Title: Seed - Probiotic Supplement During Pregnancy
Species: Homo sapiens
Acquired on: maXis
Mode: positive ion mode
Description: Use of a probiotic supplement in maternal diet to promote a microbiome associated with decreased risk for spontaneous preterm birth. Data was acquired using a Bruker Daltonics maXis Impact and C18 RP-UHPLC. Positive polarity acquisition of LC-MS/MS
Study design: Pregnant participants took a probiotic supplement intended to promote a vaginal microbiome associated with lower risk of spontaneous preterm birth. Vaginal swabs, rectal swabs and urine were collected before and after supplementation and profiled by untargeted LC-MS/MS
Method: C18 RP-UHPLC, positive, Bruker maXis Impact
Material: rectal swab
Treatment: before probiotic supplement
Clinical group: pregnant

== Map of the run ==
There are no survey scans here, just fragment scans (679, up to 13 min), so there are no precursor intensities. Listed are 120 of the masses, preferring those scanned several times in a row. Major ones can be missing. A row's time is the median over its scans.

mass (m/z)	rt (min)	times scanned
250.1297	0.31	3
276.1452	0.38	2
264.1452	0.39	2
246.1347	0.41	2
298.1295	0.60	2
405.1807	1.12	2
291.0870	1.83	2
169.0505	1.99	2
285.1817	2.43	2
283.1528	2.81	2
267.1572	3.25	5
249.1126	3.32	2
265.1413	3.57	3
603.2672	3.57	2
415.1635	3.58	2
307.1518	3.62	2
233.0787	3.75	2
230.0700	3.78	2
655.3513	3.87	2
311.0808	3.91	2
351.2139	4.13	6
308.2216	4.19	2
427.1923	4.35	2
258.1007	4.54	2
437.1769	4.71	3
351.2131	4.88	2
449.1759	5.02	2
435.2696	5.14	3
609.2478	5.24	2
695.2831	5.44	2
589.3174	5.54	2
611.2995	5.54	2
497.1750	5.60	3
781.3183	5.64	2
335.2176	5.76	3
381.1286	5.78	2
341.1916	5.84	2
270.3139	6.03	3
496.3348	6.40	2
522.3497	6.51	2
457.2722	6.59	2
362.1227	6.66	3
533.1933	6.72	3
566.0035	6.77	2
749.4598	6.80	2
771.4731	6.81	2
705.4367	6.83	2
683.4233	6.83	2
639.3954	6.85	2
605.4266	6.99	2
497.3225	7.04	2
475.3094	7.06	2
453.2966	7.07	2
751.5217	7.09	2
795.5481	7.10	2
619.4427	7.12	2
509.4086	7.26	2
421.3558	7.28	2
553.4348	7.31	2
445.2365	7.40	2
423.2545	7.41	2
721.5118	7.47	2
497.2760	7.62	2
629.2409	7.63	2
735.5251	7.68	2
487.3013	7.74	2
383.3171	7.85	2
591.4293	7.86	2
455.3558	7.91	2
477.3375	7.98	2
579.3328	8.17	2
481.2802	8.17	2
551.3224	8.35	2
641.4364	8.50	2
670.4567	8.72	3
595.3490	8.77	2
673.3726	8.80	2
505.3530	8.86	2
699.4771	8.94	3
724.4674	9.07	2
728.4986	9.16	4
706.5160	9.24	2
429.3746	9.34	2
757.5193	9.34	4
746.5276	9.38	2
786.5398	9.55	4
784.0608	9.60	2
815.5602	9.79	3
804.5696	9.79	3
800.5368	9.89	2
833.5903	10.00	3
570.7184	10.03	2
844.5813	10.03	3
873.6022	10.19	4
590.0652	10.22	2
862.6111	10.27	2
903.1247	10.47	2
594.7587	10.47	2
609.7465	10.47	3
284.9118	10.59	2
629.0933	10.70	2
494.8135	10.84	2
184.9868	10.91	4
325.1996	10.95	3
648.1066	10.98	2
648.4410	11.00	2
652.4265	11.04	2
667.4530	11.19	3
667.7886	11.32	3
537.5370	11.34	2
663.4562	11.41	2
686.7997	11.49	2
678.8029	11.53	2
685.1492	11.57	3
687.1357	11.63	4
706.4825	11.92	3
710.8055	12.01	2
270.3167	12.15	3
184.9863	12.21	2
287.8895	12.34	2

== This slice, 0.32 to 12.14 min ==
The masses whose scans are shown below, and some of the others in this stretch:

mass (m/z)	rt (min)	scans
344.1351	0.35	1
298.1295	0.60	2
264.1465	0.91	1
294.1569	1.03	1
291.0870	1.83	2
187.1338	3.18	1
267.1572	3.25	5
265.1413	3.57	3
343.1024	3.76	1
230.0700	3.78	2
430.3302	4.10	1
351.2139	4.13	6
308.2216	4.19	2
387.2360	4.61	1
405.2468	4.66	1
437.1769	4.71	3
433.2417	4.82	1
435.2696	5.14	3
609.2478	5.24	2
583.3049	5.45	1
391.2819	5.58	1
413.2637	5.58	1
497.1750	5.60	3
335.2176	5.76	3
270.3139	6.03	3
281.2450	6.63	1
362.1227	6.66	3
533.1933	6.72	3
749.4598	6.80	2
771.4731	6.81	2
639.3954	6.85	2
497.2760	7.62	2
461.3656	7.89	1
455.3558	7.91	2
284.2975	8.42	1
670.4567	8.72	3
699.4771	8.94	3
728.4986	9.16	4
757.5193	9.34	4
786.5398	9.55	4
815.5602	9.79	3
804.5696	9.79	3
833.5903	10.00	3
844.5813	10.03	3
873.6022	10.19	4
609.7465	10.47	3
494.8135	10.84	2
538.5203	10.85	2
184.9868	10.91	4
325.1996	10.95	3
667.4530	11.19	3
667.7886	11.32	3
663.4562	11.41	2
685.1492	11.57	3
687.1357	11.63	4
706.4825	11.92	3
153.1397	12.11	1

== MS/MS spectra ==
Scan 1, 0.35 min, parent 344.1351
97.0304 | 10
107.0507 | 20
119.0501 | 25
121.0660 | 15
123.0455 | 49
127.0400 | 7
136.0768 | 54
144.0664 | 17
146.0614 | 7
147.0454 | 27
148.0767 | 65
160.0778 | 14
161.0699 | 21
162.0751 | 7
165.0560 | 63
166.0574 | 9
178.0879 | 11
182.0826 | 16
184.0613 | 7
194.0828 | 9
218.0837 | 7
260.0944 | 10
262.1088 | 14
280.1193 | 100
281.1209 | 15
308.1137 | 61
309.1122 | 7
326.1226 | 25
Likely N-Fructosyl tyrosine, O=C(O)C(Cc1ccc(O)cc1)NCC1(O)OC(CO)C(O)C1O or a close isomer (C15H21NO8, [M+H]+). Class: Carboxylic acids and derivatives.
Fragment ions:
- 326.1226: C15H20NO7+ loss of H2O
- 308.1137: C15H18NO6+ loss of 2 H2O
- 280.1193: C14H18NO5+ loss of CH2O2 + H2O
- 262.1088: C14H16NO4+
- 260.0944: C14H14NO4+
- 218.0837: C12H12NO3+
- 194.0828: C10H12NO3+ loss of C5H10O5
- 184.0613: C8H10NO4+ loss of C7H12O4
- 182.0826: C9H12NO3+ loss of C6H10O5
- 178.0879: C10H12NO2+ loss of C5H10O6
- 165.0560: C9H9O3+ loss of C6H13NO5
- 160.0778: C10H10NO+ loss of C5H12O7
- 148.0767: C9H10NO+ loss of C6H12O7
- 147.0454: C9H7O2+ loss of C6H15NO6
- 146.0614: C9H8NO+ loss of C6H14O7
- 144.0664: C6H10NO3+
- 136.0768: C8H10NO+
- 127.0400: C6H7O3+
- 123.0455: C7H7O2+
- 121.0660: C8H9O+
- 119.0501: C8H7O+
- 107.0507: C7H7O+
- 97.0304: C5H5O2+
Chance of each structure for C15H21NO8 [M+H]+:
- 0.16 N-(1-deoxy-fructopyranos-1-yl)-tyrosine betaine, O=C(O)C(Cc1ccc(O)cc1)NCC1(O)OCC(O)C(O)C1O
- 0.16 N-Fructosyl tyrosine, O=C(O)C(Cc1ccc(O)cc1)NCC1(O)OC(CO)C(O)C1O
- 0.04 O=C(O)C(Cc1ccc(O)cc1)NCC(=O)C(O)C(O)C(O)CO
- 0.64 not listed

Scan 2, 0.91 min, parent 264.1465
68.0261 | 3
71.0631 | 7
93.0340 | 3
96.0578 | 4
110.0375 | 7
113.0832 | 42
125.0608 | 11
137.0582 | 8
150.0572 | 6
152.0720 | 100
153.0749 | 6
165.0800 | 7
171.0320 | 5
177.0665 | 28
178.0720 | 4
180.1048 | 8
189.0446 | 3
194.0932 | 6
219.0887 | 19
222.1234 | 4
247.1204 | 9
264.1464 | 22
C12H18N5O2+; most likely C12H17N5O2 as [M+H]+. No structure assigned.
Fragment ions:
- 264.1464: C12H18N5O2+ precursor
- 247.1204: C12H15N4O2+ loss of NH3
- 219.0887: C10H11N4O2+ loss of C2H7N
- 194.0932: C9H12N3O2+ loss of C3H6N2
- 177.0665: C9H9N2O2+ loss of C3H9N3
- 152.0720: C8H10NO2+ loss of C4H8N4
- 150.0572: C8H8NO2+ loss of C4H10N4
- 125.0608: C7H9O2+ loss of C5H9N5
- 113.0832: C4H9N4+ loss of C8H9NO2
Chance of each structure for C12H17N5O2 [M+H]+:
- 0.12 COc1cc(C2N=C(N)NC(N(C)C)=N2)ccc1O (in silico)
- 0.88 not listed

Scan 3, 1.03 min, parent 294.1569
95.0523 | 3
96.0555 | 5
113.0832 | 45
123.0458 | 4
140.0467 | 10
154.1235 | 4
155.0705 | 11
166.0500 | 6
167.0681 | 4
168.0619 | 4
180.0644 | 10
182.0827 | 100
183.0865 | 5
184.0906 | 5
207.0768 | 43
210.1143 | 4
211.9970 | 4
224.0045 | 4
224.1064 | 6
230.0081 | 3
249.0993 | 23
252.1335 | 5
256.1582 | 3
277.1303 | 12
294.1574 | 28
Ion formula probably C13H20N5O3+.
Fragment ions:
- 294.1574: C13H20N5O3+ precursor
- 277.1303: C13H17N4O3+ loss of NH3
- 252.1335: C12H18N3O3+ loss of CH2N2
- 249.0993: C11H13N4O3+ loss of C2H7N
- 210.1143: C11H16NO3+ loss of C2H4N4
- 207.0768: C10H11N2O3+ loss of C3H9N3
- 182.0827: C9H12NO3+ loss of C4H8N4
- 166.0500: C8H8NO3+ loss of C5H12N4
- 155.0705: C8H11O3+ loss of C5H9N5
- 154.1235: C9H16NO+ loss of C4H4N4O2
- 140.0467: C5H6N3O2+ loss of C8H14N2O
- 123.0458: C7H7O2+ loss of C6H13N5O
- 113.0832: C4H9N4+ loss of C9H11NO3
- 96.0555: C4H6N3+ loss of C9H14N2O3

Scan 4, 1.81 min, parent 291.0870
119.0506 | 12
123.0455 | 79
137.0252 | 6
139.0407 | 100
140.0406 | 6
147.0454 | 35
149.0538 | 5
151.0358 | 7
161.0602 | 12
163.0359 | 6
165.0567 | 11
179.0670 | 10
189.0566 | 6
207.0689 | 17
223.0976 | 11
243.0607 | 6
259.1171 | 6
Likely epicatechin, Oc1cc(O)c2c(c1)OC(c1ccc(O)c(O)c1)C(O)C2 (C15H14O6, [M+H]+). Class: Flavonoids.
Fragment ions:
- 189.0566: C11H9O3+ loss of C4H6O3
- 165.0567: C9H9O3+ loss of C6H6O3
- 161.0602: C10H9O2+ loss of C5H6O4
- 147.0454: C9H7O2+ loss of C6H8O4
- 139.0407: C7H7O3+ loss of C8H8O3
- 137.0252: C7H5O3+ loss of C8H10O3
- 123.0455: C7H7O2+ loss of C8H8O4
- 119.0506: C8H7O+ loss of C7H8O5
Chance of each structure for C15H14O6 [M+H]+:
- 0.83 epicatechin, Oc1cc(O)c2c(c1)OC(c1ccc(O)c(O)c1)C(O)C2
- 0.17 not listed

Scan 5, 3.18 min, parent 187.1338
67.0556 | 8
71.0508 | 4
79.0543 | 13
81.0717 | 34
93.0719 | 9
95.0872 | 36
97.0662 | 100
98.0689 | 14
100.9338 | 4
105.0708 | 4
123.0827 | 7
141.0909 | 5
Ion formula probably C10H19O3+. This ion alone may not settle the call.
Fragment ions:
- 141.0909: C8H13O2+ loss of C2H6O
- 123.0827: C8H11O+
- 105.0708: C8H9+
- 97.0662: C6H9O+ loss of C4H10O2
- 95.0872: C7H11+ loss of C3H8O3
- 93.0719: C7H9+
- 81.0717: C6H9+ loss of C4H10O3
- 79.0543: C6H7+
- 71.0508: C4H7O+ loss of C6H12O2
- 67.0556: C5H7+ loss of C5H12O3

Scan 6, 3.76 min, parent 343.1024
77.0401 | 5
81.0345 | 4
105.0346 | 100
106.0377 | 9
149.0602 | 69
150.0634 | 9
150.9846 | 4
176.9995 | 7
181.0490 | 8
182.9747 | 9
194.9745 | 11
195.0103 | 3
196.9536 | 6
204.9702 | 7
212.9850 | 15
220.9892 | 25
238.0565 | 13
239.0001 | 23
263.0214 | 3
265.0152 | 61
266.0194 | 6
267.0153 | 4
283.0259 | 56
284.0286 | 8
C15H19O9+; most likely C15H18O9 as [M+H]+. No structure assigned. Some main peaks are unassigned, so the spectrum may be mixed.

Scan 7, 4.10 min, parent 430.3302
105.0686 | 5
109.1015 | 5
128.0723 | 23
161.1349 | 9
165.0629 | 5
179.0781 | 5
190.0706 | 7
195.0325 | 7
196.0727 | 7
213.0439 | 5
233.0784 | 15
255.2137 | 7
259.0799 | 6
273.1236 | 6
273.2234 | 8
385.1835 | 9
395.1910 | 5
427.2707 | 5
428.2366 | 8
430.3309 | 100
Composition C27H44NO3+; not identified further. This scan alone may not settle the call.

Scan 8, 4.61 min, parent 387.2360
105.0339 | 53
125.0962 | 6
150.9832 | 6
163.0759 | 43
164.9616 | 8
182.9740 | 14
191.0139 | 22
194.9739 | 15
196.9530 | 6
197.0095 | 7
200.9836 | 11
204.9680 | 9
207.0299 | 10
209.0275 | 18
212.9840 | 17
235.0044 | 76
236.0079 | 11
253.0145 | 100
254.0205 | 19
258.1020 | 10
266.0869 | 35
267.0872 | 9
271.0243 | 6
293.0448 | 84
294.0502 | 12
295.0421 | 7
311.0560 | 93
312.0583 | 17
Probably not a sample metabolite as such: calcium adduct ion, CaC18H39N2O2S+.

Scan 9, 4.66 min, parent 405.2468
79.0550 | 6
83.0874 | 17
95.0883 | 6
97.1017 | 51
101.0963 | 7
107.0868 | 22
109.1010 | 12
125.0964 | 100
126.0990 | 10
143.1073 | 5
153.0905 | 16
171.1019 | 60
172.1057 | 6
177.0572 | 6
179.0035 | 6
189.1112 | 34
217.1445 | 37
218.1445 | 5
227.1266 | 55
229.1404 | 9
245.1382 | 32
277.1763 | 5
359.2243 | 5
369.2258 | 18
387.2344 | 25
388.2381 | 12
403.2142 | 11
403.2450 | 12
Ion formula probably C20H37O8+.
Fragment ions:
- 369.2258: C20H33O6+ loss of 2 H2O
- 245.1382: C12H21O5+ loss of C8H16O3
- 227.1266: C12H19O4+ loss of C8H18O4
- 217.1445: C11H21O4+ loss of C9H16O4
- 189.1112: C9H17O4+
- 177.0572: C10H9O3+
- 171.1019: C9H15O3+
- 153.0905: C9H13O2+
- 143.1073: C8H15O2+
- 125.0964: C8H13O+
- 109.1010: C8H13+
- 107.0868: C8H11+
- 101.0963: C6H13O+
- 97.1017: C7H13+
- 83.0874: C6H11+
- 79.0550: C6H7+

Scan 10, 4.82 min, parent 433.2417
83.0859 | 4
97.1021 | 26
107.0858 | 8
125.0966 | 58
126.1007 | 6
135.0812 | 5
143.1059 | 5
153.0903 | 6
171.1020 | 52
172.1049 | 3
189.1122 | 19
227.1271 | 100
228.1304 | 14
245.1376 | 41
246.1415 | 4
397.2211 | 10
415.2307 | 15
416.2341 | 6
Ion formula probably C21H37O9+.
Fragment ions:
- 415.2307: C21H35O8+ loss of H2O
- 397.2211: C21H33O7+ loss of 2 H2O
- 245.1376: C12H21O5+ loss of C9H16O4
- 227.1271: C12H19O4+
- 189.1122: C9H17O4+
- 171.1020: C9H15O3+
- 153.0903: C9H13O2+
- 143.1059: C8H15O2+
- 135.0812: C9H11O+
- 125.0966: C8H13O+
- 107.0858: C8H11+
- 97.1021: C7H13+

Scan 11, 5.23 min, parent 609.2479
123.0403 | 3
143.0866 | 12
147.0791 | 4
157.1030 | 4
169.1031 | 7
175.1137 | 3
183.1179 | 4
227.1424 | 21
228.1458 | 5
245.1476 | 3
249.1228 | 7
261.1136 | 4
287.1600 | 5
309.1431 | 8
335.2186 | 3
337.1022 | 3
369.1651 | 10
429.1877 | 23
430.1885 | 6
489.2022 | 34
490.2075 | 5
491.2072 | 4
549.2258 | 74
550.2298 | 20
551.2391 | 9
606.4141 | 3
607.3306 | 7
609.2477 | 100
C28H42NaO13+; most likely C28H42O13 as [M+Na]+. No structure assigned.

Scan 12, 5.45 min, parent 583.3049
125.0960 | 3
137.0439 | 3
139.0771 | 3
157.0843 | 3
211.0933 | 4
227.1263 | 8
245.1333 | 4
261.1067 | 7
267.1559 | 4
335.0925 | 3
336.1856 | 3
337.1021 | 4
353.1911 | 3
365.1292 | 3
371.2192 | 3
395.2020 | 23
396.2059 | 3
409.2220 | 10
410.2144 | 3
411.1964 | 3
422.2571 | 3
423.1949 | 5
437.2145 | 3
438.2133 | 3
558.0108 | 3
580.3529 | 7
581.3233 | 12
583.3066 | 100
Ion formula probably C28H48NaO11+. This scan alone may not settle the call.
Fragment ions:
- 583.3066: C28H48NaO11+ precursor
- 437.2145: C21H34NaO8+ loss of C7H14O3
- 411.1964: C19H32NaO8+ loss of C9H16O3
- 395.2020: C19H32NaO7+ loss of C9H16O4
- 371.2192: C21H32NaO4+
- 353.1911: C17H30NaO6+
- 335.0925: C11H20NaO10+
- 267.1559: C13H24NaO4+
- 211.0933: C9H16NaO4+
- 157.0843: C6H14NaO3+
- 139.0771: C8H11O2+
- 137.0439: C4H9O5+

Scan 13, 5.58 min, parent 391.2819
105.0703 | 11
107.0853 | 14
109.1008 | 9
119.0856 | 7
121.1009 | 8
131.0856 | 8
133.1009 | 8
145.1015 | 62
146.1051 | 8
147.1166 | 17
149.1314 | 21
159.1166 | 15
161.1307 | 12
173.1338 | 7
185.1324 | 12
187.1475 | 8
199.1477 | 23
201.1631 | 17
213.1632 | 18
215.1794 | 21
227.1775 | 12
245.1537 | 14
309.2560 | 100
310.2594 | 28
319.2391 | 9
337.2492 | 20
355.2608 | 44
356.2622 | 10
Likely 12-Ketolithocholic acid, CC(CCC(=O)O)C1CCC2C3CCC4CC(O)CCC4(C)C3CC(=O)C12C or a close isomer (C24H38O4, [M+H]+). Class: Steroids and steroid derivatives. This scan alone may not settle the call.
Fragment ions:
- 355.2608: C24H35O2+ loss of 2 H2O
- 309.2560: C23H33+
- 245.1537: C16H21O2+ loss of C8H18O2
- 215.1794: C16H23+ loss of C8H16O4
- 213.1632: C16H21+ loss of C8H18O4
- 201.1631: C15H21+ loss of C9H18O4
- 199.1477: C15H19+ loss of C9H20O4
- 187.1475: C14H19+
- 185.1324: C14H17+
- 173.1338: C13H17+
- 159.1166: C12H15+
- 149.1314: C11H17+
- 147.1166: C11H15+
- 145.1015: C11H13+
- 133.1009: C10H13+
- 131.0856: C10H11+
- 121.1009: C9H13+
- 119.0856: C9H11+
- 109.1008: C8H13+
- 107.0853: C8H11+
- 105.0703: C8H9+
Chance of each structure for C24H38O4 [M+H]+:
- 0.45 12-Ketolithocholic acid, CC(CCC(=O)O)C1CCC2C3CCC4CC(O)CCC4(C)C3CC(=O)C12C
- 0.04 CC(CC(O)C(=O)O)C1CCC2C3CCC4CCCCC4(C)C3CC(=O)C12C
- 0.04 7beta-Hydroxy-12-oxo-5beta-cholan-24-oic Acid, CC(CCC(=O)O)C1CCC2C3C(O)CC4CCCCC4(C)C3CC(=O)C12C
- 0.47 not listed

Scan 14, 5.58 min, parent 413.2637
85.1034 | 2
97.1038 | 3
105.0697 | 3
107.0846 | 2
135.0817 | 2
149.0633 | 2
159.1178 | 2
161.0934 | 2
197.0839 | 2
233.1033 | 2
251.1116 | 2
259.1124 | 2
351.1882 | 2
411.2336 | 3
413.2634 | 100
Appears at about the same time as scan 13, and the two masses fit one molecule, C24H38O4, as [M+H]+ there and [M+Na]+ here. Likely 12-Ketolithocholic acid, CC(CCC(=O)O)C1CCC2C3CCC4CC(O)CCC4(C)C3CC(=O)C12C or a close isomer (C24H38O4, [M+Na]+). Class: Steroids and steroid derivatives. This ion alone may not settle the call.
Fragment ions:
- 413.2634: C24H38NaO4+ precursor
- 197.0839: C10H13O4+
- 161.0934: C9H14NaO+
- 159.1178: C12H15+
- 135.0817: C9H11O+
- 85.1034: C6H13+

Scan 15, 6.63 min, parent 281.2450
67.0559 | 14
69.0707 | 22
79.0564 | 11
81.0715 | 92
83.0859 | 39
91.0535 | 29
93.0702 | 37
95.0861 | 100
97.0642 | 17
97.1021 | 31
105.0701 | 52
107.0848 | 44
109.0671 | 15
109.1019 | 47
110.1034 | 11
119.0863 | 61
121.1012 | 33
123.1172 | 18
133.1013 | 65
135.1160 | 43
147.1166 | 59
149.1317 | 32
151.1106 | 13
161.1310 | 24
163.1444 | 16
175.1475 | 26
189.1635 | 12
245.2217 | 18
A weak lead: FA 18:1;O, C18H34O3, [M+H-H2O]+.
Fragment ions:
- 151.1106: C10H15O+ loss of C8H18O
- 149.1317: C11H17+ loss of C7H16O2
- 147.1166: C11H15+
- 135.1160: C10H15+ loss of C8H18O2
- 133.1013: C10H13+
- 123.1172: C9H15+ loss of C9H18O2
- 121.1012: C9H13+ loss of C9H20O2
- 119.0863: C9H11+
- 109.1019: C8H13+ loss of C10H20O2
- 107.0848: C8H11+ loss of C10H22O2
- 105.0701: C8H9+
- 97.1021: C7H13+ loss of C11H20O2
- 97.0642: C6H9O+ loss of C12H24O
- 95.0861: C7H11+ loss of C11H22O2
- 93.0702: C7H9+ loss of C11H24O2
- 91.0535: C7H7+
- 83.0859: C6H11+ loss of C12H22O2
- 81.0715: C6H9+
- 79.0564: C6H7+
- 69.0707: C5H9+
- 67.0559: C5H7+

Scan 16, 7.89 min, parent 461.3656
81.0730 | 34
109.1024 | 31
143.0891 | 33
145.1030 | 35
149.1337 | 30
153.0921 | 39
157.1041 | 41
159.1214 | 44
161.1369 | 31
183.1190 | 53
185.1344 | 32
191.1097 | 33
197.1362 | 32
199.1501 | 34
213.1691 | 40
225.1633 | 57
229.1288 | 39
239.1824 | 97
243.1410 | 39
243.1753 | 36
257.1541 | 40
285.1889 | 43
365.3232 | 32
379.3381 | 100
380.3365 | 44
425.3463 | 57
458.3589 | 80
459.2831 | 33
Ion formula probably C29H49O4+. This scan alone may not settle the call.
Fragment ions:
- 425.3463: C29H45O2+ loss of 2 H2O
- 379.3381: C28H43+
- 365.3232: C27H41+
- 243.1753: C17H23O+
- 243.1410: C16H19O2+
- 239.1824: C18H23+
- 225.1633: C17H21+
- 199.1501: C15H19+
- 185.1344: C14H17+
- 183.1190: C14H15+
- 153.0921: C9H13O2+
- 149.1337: C11H17+
- 145.1030: C11H13+
- 109.1024: C8H13+

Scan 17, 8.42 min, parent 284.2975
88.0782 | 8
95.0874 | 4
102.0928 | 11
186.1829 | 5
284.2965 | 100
C18H38NO+; most likely C18H37NO as [M+H]+. No structure assigned.
Fragment ions:
- 284.2965: C18H38NO+ precursor
- 102.0928: C5H12NO+ loss of C13H26
- 95.0874: C7H11+
Chance of each structure for C18H37NO [M+H]+:
- 0.08 N-heptylundecanamide, CCCCCCCCCCC(=O)NCCCCCCC
- 0.03 Dodecanamide, N-hexyl-, CCCCCCCCCCCC(=O)NCCCCCC
- 0.89 not listed

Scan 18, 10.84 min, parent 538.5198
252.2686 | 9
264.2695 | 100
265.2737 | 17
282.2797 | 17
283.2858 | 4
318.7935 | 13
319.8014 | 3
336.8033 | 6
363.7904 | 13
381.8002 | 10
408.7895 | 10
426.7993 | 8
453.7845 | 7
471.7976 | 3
C34H68NO3+; most likely C34H67NO3 as [M+H]+. No structure assigned. This scan alone may not settle the call.
Fragment ions:
- 282.2797: C18H36NO+
- 264.2695: C18H34N+
- 252.2686: C17H34N+

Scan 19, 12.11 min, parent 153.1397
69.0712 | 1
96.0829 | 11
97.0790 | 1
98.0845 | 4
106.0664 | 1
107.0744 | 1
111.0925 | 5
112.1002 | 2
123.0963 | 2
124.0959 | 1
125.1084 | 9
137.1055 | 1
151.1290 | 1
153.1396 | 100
Ion formula probably C9H17N2+. This scan alone may not settle the call.
Fragment ions:
- 153.1396: C9H17N2+ precursor
- 125.1084: C7H13N2+ loss of C2H4
- 111.0925: C6H11N2+ loss of C3H6
- 96.0829: C6H10N+ loss of C3H7N
- 69.0712: C5H9+ loss of C4H8N2

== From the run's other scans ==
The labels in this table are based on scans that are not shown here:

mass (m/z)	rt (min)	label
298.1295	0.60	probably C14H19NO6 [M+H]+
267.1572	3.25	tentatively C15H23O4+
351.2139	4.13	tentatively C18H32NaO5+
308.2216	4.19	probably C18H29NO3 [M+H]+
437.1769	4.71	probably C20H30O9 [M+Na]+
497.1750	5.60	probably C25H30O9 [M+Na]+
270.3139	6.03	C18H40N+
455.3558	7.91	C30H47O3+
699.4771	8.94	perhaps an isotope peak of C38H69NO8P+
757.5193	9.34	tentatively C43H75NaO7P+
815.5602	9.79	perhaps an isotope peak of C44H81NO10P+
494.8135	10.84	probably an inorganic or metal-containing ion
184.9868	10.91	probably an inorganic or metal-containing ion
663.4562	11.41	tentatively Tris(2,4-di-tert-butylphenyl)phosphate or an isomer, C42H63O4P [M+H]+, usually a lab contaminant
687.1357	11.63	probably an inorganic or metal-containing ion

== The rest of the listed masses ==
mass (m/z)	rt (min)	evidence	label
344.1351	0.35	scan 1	likely N-Fructosyl tyrosine or an isomer, C15H21NO8 [M+H]+
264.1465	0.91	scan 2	probably C12H17N5O2 [M+H]+
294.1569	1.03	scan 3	tentatively C13H20N5O3+
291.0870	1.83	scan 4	likely epicatechin, C15H14O6 [M+H]+
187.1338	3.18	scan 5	tentatively C10H19O3+
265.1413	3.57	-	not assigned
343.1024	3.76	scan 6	probably C15H18O9 [M+H]+ (the spectrum may be mixed)
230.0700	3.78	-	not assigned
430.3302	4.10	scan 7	probably C27H44NO3+
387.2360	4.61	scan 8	probably a calcium adduct ion
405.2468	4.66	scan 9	tentatively C20H37O8+
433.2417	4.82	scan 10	tentatively C21H37O9+
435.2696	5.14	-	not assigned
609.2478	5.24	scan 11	probably C28H42O13 [M+Na]+
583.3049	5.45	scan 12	tentatively C28H48NaO11+
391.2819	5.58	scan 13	likely 12-Ketolithocholic acid or an isomer, C24H38O4 [M+H]+
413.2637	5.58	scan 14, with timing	probably [M+Na]+ of the molecule that gives 391.2819 (likely 12-Ketolithocholic acid or an isomer)
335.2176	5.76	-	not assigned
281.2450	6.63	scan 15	tentatively FA 18:1;O, C18H34O3 [M+H-H2O]+
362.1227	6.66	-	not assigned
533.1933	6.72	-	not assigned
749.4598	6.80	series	probably a PEG-type polymer or detergent, one of a series 44.026 Da apart in neutral mass
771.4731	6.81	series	probably a PEG-type polymer or detergent, one of a series 44.026 Da apart in neutral mass
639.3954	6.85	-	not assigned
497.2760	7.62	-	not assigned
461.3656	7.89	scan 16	tentatively C29H49O4+
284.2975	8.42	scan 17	probably C18H37NO [M+H]+
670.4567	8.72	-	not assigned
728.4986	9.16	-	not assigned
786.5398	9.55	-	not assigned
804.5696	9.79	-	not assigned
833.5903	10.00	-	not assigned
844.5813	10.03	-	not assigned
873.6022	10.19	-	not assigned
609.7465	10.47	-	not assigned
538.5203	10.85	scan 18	probably C34H67NO3 [M+H]+
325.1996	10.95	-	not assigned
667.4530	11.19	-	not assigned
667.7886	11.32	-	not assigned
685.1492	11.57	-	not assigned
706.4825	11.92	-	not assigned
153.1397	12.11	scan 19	tentatively C9H17N2+

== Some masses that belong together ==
- At 5.58 min, 2 masses probably come from one molecule, likely 12-Ketolithocholic acid or an isomer (C24H38O4): 391.2819 [M+H]+ and 413.2637 [M+Na]+.